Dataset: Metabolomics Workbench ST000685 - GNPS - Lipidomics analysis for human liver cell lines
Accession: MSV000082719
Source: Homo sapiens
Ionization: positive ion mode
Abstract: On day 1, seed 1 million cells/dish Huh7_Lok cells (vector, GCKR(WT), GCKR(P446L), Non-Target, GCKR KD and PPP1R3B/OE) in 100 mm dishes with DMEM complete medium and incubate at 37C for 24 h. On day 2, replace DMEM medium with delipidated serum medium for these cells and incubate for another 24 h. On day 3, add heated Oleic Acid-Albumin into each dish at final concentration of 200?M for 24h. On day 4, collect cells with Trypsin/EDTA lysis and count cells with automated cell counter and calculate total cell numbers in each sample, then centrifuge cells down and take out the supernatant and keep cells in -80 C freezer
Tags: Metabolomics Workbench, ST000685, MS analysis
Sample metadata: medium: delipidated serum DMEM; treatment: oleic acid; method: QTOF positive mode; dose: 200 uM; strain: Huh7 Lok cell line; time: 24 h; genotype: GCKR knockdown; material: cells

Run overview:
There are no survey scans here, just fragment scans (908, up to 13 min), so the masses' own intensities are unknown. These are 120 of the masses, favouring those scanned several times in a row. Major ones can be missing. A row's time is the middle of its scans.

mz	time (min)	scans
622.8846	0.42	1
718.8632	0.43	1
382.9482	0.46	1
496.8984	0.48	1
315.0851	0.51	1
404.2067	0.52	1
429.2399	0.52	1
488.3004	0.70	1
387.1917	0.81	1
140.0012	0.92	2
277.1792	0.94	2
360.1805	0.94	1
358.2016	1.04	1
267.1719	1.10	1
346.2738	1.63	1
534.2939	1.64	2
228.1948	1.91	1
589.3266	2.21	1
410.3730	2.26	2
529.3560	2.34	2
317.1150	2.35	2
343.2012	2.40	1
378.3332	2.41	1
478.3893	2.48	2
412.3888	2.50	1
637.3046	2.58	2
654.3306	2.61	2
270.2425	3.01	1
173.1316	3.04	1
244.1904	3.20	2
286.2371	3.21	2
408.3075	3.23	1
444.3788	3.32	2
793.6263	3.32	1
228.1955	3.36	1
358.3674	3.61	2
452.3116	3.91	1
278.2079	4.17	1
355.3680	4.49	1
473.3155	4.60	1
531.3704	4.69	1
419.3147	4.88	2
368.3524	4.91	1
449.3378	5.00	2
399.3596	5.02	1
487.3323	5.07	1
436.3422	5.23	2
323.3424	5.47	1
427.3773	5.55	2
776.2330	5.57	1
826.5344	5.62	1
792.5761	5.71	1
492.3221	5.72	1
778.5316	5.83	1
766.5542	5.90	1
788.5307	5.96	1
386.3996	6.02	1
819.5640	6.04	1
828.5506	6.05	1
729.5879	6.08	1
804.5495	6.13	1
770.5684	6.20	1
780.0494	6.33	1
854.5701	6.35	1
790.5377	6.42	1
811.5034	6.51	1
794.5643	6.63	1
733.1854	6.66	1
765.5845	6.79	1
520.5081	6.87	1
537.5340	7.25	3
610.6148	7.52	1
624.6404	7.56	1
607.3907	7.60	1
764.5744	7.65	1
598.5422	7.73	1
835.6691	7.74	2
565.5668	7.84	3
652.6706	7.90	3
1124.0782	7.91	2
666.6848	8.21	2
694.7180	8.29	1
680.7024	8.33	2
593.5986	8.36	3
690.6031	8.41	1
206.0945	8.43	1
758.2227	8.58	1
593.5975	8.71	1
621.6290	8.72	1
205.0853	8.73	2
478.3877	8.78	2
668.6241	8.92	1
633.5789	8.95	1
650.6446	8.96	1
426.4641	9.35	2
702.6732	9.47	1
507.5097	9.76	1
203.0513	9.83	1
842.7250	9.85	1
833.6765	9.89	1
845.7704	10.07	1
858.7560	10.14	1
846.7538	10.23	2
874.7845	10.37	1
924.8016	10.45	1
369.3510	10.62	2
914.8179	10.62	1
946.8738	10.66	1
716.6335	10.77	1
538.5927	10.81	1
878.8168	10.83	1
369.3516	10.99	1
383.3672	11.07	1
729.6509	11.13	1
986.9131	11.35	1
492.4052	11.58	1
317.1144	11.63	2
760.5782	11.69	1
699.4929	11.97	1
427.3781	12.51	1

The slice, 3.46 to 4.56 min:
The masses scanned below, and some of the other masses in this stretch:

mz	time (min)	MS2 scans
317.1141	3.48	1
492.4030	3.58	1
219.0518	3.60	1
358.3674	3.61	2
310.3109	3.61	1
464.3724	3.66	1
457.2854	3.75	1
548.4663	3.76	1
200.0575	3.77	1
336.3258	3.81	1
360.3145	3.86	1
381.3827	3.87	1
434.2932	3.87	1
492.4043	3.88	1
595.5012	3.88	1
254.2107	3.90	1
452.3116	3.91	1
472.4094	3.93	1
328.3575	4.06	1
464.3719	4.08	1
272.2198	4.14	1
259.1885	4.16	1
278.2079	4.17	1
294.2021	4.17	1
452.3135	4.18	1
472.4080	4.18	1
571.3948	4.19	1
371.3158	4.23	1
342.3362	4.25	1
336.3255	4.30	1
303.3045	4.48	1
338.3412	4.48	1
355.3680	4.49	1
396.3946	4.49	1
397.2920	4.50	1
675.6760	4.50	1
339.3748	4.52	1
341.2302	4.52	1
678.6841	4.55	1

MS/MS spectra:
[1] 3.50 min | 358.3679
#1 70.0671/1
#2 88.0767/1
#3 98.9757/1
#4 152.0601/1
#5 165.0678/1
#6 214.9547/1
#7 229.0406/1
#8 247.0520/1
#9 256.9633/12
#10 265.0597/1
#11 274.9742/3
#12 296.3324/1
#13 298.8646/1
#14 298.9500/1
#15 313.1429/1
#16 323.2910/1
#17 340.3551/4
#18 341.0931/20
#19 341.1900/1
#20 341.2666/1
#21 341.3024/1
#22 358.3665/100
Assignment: Tentative composition C22H48NO2+.

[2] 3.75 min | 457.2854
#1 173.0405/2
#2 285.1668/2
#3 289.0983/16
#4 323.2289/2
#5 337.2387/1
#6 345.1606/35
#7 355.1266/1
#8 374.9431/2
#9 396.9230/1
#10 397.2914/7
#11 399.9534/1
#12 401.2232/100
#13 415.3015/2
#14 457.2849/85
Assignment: Likely formula C28H41O3P ([M+H]+, ion C28H42O3P+). (p = 0.71).
Fragment ions: 289.0983 = C16H18O3P+ | 345.1606 = C20H26O3P+ | 401.2232 = C24H34O3P+ (loss of C4H8) | 457.2849 = C28H42O3P+ (precursor)
Possible structures for C28H41O3P [M+H]+ (probability): CC(C)(C)c1cc(C(C)(C)C)c2op(O)oc3c(C(C)(C)C)cc(C(C)(C)C)cc3c2c1 27% | not listed 73%

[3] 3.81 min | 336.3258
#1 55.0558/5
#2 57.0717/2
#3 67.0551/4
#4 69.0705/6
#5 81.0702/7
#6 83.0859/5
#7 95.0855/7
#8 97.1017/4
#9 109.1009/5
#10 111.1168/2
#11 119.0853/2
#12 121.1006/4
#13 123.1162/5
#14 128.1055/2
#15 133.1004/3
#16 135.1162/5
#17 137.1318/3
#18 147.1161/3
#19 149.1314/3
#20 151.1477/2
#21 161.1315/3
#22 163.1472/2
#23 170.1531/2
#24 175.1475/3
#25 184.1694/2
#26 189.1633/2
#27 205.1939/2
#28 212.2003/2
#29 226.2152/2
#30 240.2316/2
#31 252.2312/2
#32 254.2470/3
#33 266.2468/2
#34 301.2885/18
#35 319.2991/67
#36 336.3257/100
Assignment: Ion formula C22H42NO+; adduct and structure open. (p = 0.99).
Fragment ions: 67.0551 = C5H7+ | 69.0705 = C5H9+ | 81.0702 = C6H9+ | 83.0859 = C6H11+ | 95.0855 = C7H11+ | 97.1017 = C7H13+ | 109.1009 = C8H13+ | 121.1006 = C9H13+ | 123.1162 = C9H15+ | 133.1004 = C10H13+ | 135.1162 = C10H15+ | 137.1318 = C10H17+ | 147.1161 = C11H15+ | 149.1314 = C11H17+ | 161.1315 = C12H17+ | 254.2470 = C16H32NO+ (loss of C6H10) | 301.2885 = C22H37+ (loss of H2O + NH3) | 319.2991 = C22H39O+ (loss of NH3) | 336.3257 = C22H42NO+ (precursor)

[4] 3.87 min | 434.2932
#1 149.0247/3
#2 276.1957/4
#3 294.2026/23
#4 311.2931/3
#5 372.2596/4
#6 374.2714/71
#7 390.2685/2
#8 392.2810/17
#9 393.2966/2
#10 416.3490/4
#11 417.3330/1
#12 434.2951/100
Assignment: Losses from the precursor: C2H2O to 392.2810, C2H4O2 to 374.2714.

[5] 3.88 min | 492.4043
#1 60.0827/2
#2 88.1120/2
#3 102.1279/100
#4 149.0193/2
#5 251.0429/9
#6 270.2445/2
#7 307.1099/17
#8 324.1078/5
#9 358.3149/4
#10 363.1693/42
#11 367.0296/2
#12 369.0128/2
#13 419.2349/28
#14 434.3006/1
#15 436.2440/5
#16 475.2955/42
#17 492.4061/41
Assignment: Tentative composition C30H54NO4+. The call may need more than this one scan.

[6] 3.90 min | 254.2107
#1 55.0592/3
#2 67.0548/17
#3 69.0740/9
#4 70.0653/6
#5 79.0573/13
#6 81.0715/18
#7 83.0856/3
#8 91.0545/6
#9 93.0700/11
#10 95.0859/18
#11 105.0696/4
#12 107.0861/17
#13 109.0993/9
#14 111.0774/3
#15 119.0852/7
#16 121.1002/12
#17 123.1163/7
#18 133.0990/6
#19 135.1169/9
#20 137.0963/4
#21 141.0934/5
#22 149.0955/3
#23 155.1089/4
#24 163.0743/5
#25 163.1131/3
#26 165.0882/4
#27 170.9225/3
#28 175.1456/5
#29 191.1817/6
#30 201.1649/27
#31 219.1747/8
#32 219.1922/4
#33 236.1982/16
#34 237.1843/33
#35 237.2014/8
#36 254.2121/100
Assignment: Ion formula C15H28NO2+; adduct and structure open. (p = 0.97).
Fragment ions: 67.0548 = C5H7+ | 70.0653 = C4H8N+ | 83.0856 = C6H11+ | 91.0545 = C7H7+ | 93.0700 = C7H9+ | 95.0859 = C7H11+ | 105.0696 = C8H9+ | 107.0861 = C8H11+ | 119.0852 = C9H11+ | 121.1002 = C9H13+ | 123.1163 = C9H15+ | 135.1169 = C10H15+ | 137.0963 = C9H13O+ | 201.1649 = C15H21+ (loss of 2 H2O + NH3) | 219.1747 = C15H23O+ (loss of H2O + NH3) | 237.1843 = C15H25O2+ (loss of NH3) | 254.2121 = C15H28NO2+ (precursor)

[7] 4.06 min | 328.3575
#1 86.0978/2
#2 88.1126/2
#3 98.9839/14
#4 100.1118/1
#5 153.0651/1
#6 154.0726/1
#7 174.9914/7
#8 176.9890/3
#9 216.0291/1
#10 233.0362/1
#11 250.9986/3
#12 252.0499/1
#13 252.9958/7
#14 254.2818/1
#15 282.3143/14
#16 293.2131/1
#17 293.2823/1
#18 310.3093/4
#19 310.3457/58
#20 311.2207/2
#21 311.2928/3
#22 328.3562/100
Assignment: Likely formula C21H45NO ([M+H]+, ion C21H46NO+). (p = 0.99).
Fragment ions: 282.3143 = C19H40N+ (loss of C2H6O) | 310.3457 = C21H44N+ (loss of H2O) | 328.3562 = C21H46NO+ (precursor)

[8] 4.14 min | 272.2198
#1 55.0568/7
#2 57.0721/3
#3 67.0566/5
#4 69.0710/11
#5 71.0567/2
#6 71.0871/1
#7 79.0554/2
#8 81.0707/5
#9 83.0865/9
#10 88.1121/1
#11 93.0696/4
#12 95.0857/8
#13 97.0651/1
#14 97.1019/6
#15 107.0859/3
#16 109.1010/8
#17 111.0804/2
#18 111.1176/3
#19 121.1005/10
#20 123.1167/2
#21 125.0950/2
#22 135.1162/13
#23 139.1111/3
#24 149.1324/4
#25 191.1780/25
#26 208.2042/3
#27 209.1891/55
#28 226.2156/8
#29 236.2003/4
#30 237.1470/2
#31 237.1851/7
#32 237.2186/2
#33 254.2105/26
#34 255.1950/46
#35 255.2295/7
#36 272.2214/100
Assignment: Formula C15H29NO3 ([M+H]+), rings plus double bonds: 2. No structure assigned.
Fragment ions: 81.0707 = C6H9+ | 83.0865 = C6H11+ | 93.0696 = C7H9+ | 95.0857 = C7H11+ | 97.1019 = C7H13+ | 107.0859 = C8H11+ | 109.1010 = C8H13+ | 111.1176 = C8H15+ | 121.1005 = C9H13+ | 135.1162 = C10H15+ | 139.1111 = C9H15O+ | 149.1324 = C11H17+ | 191.1780 = C14H23+ | 208.2042 = C14H26N+ (loss of CH2O2 + H2O) | 209.1891 = C14H25O+ (loss of CH5NO2) | 226.2156 = C14H28NO+ (loss of CH2O2) | 236.2003 = C15H26NO+ (loss of 2 H2O) | 237.1851 = C15H25O2+ (loss of H2O + NH3) | 254.2105 = C15H28NO2+ (loss of H2O) | 255.1950 = C15H27O3+ (loss of NH3) | 272.2214 = C15H30NO3+ (precursor)

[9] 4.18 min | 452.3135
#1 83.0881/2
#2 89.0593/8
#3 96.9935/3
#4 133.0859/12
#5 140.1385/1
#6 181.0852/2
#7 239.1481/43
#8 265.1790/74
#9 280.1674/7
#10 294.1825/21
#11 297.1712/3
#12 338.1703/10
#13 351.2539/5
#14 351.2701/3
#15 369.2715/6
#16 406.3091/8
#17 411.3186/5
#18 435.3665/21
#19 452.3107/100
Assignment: Losses from the precursor: CH2O2 to 406.3091. Low-mass fragments fit 89.0593 C4H9O2+. Formula candidates: C22H47NO6P+ 0.32.

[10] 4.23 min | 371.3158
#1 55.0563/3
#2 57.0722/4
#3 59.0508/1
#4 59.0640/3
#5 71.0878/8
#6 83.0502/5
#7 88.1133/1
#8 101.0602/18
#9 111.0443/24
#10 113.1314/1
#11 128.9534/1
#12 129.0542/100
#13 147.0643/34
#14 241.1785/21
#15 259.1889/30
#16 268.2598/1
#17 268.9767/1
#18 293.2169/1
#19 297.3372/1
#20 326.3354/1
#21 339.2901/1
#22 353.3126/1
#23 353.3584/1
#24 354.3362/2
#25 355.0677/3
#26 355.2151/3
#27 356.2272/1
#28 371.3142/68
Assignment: Likely formula C22H42O4 ([M+H]+, ion C22H43O4+). (p = 0.99).
Fragment ions: 101.0602 = C5H9O2+ | 111.0443 = C6H7O2+ | 129.0542 = C6H9O3+ | 147.0643 = C6H11O4+ | 241.1785 = C14H25O3+ | 259.1889 = C14H27O4+ | 371.3142 = C22H43O4+ (precursor)

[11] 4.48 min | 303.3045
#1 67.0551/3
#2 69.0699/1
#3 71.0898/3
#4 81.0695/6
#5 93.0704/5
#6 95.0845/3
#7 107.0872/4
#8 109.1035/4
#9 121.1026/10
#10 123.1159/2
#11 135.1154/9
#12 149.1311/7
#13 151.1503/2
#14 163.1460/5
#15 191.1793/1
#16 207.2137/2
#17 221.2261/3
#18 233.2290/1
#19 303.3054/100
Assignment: Tentative composition C22H39+. This ion alone may not settle the call.

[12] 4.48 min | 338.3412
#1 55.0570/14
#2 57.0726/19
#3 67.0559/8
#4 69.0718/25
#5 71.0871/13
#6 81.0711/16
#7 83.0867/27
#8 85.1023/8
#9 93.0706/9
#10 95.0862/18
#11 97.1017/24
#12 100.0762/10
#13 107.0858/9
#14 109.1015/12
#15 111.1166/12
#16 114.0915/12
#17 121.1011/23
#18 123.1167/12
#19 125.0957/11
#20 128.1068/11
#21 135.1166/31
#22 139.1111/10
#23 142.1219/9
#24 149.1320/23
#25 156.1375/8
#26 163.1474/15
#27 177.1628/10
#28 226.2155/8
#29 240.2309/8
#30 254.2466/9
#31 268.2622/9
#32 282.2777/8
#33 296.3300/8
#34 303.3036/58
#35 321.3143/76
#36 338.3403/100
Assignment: A weak lead: FA 22:1 amide, C22H43NO, [M+H]+. (p = 0.51).
Fragment ions: 93.0706 = C7H9+ | 95.0862 = C7H11+ | 97.1017 = C7H13+ | 100.0762 = C5H10NO+ | 107.0858 = C8H11+ | 109.1015 = C8H13+ | 111.1166 = C8H15+ | 114.0915 = C6H12NO+ | 121.1011 = C9H13+ | 123.1167 = C9H15+ | 125.0957 = C8H13O+ | 128.1068 = C7H14NO+ | 135.1166 = C10H15+ | 139.1111 = C9H15O+ | 142.1219 = C8H16NO+ | 149.1320 = C11H17+ | 156.1375 = C9H18NO+ | 163.1474 = C12H19+ | 177.1628 = C13H21+ | 226.2155 = C14H28NO+ | 240.2309 = C15H30NO+ (loss of C7H14) | 254.2466 = C16H32NO+ (loss of C6H12) | 268.2622 = C17H34NO+ (loss of C5H10) | 282.2777 = C18H36NO+ (loss of C4H8) | 296.3300 = C20H42N+ (loss of C2H2O) | 303.3036 = C22H39+ (loss of H2O + NH3) | 321.3143 = C22H41O+ (loss of NH3) | 338.3403 = C22H44NO+ (precursor)

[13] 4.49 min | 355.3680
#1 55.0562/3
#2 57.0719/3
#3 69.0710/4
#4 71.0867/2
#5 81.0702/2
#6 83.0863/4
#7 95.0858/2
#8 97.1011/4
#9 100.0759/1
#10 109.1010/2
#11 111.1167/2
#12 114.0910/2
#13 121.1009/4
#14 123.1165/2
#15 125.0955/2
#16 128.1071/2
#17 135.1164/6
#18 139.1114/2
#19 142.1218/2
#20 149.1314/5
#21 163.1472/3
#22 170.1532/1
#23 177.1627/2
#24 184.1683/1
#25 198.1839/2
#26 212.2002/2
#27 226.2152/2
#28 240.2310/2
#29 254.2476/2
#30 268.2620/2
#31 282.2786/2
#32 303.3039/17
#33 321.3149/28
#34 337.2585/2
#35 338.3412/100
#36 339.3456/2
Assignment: Appears at about the same time as scan 12, and the two masses fit one molecule, C22H43NO, as [M+H]+ there and [M+NH4]+ here. The ion is then C22H47N2O+.
Fragment ions: 135.1164 = C10H15+ | 149.1314 = C11H17+ | 338.3412 = C22H44NO+ (loss of NH3)

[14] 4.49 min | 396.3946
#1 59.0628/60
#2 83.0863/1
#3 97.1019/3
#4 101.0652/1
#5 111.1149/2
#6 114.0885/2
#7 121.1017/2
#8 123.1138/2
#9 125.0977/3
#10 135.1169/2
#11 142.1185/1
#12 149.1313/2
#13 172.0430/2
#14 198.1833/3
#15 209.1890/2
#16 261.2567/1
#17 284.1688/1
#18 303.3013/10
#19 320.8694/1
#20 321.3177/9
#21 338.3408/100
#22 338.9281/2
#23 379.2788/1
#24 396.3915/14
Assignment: Tentative composition C24H50N3O+. This ion alone may not settle the call. (p = 0.79).
Fragment ions: 338.3408 = C22H44NO+ (loss of C2H6N2) | 396.3915 = C24H50N3O+ (precursor)

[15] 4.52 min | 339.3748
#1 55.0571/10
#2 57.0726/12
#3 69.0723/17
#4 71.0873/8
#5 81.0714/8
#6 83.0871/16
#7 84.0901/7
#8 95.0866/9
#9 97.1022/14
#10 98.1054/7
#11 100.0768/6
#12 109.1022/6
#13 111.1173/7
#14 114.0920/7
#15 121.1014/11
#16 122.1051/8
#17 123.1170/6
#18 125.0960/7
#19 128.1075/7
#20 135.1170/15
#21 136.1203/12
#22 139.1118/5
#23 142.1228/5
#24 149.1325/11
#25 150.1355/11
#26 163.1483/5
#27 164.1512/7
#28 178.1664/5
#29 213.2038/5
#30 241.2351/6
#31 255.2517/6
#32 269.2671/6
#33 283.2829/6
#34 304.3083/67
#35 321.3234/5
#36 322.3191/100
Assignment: Low-mass fragments fit 135.1170 C10H15+, 128.1075 C7H14NO+, 123.1170 C9H15+, 121.1014 C9H13+, 114.0920 C6H12NO+, 111.1173 C8H15+, 109.1022 C8H13+, 97.1022 C7H13+.

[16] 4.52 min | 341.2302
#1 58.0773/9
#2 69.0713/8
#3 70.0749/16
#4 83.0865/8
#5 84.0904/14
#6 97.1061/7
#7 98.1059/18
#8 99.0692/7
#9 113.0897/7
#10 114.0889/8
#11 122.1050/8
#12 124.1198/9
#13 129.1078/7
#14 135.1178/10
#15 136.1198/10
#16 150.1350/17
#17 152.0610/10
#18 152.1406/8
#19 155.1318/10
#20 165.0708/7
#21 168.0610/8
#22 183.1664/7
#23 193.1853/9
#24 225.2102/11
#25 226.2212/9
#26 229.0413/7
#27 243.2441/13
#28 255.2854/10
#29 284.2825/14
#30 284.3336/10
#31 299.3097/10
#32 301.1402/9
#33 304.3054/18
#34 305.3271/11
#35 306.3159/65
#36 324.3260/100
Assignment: Low-mass fragments fit 135.1178 C10H15+, 83.0865 C6H11+.

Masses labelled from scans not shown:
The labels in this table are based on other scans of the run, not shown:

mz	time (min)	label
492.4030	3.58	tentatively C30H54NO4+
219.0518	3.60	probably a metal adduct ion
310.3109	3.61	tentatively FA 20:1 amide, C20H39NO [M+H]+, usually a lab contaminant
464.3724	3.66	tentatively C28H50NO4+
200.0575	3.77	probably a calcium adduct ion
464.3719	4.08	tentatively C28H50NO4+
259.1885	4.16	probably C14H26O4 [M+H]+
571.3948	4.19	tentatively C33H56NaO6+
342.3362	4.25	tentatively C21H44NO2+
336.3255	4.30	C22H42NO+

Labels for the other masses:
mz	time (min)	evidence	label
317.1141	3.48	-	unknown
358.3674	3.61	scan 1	tentatively C22H48NO2+
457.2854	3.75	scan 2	probably C28H41O3P [M+H]+
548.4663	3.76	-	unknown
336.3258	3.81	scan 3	C22H42NO+
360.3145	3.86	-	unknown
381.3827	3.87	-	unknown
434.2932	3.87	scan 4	unknown
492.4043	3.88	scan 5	tentatively C30H54NO4+
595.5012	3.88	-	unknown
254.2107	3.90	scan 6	C15H28NO2+
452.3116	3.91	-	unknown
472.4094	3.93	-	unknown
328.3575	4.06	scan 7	probably C21H45NO [M+H]+
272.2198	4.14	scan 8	probably C15H29NO3 [M+H]+
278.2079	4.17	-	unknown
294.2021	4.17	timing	probably [M+Na]+ of the molecule that gives 272.2198 (C15H29NO3)
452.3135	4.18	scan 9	unknown
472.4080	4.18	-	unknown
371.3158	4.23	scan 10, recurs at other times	probably C22H42O4 [M+H]+ (perhaps background, or a peak's tail)
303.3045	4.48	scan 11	tentatively C22H39+
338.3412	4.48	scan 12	tentatively FA 22:1 amide, C22H43NO [M+H]+, usually a lab contaminant
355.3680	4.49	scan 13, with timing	probably [M+NH4]+ of the molecule that gives 338.3412 (tentatively FA 22:1 amide), usually a lab contaminant
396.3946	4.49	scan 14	tentatively C24H50N3O+
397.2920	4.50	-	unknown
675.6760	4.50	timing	probably [2M+H]+ of the molecule that gives 338.3412 (tentatively FA 22:1 amide), usually a lab contaminant
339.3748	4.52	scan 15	unknown
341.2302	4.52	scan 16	unknown
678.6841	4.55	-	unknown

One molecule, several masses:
- At 4.14 min, 2 masses probably come from one molecule, C15H29NO3: 272.2198 [M+H]+ and 294.2021 [M+Na]+.
- At 4.48 min, 3 masses probably come from one molecule, tentatively FA 22:1 amide (C22H43NO), usually a lab contaminant: 338.3412 [M+H]+, 355.3680 [M+NH4]+ and 675.6760 [2M+H]+.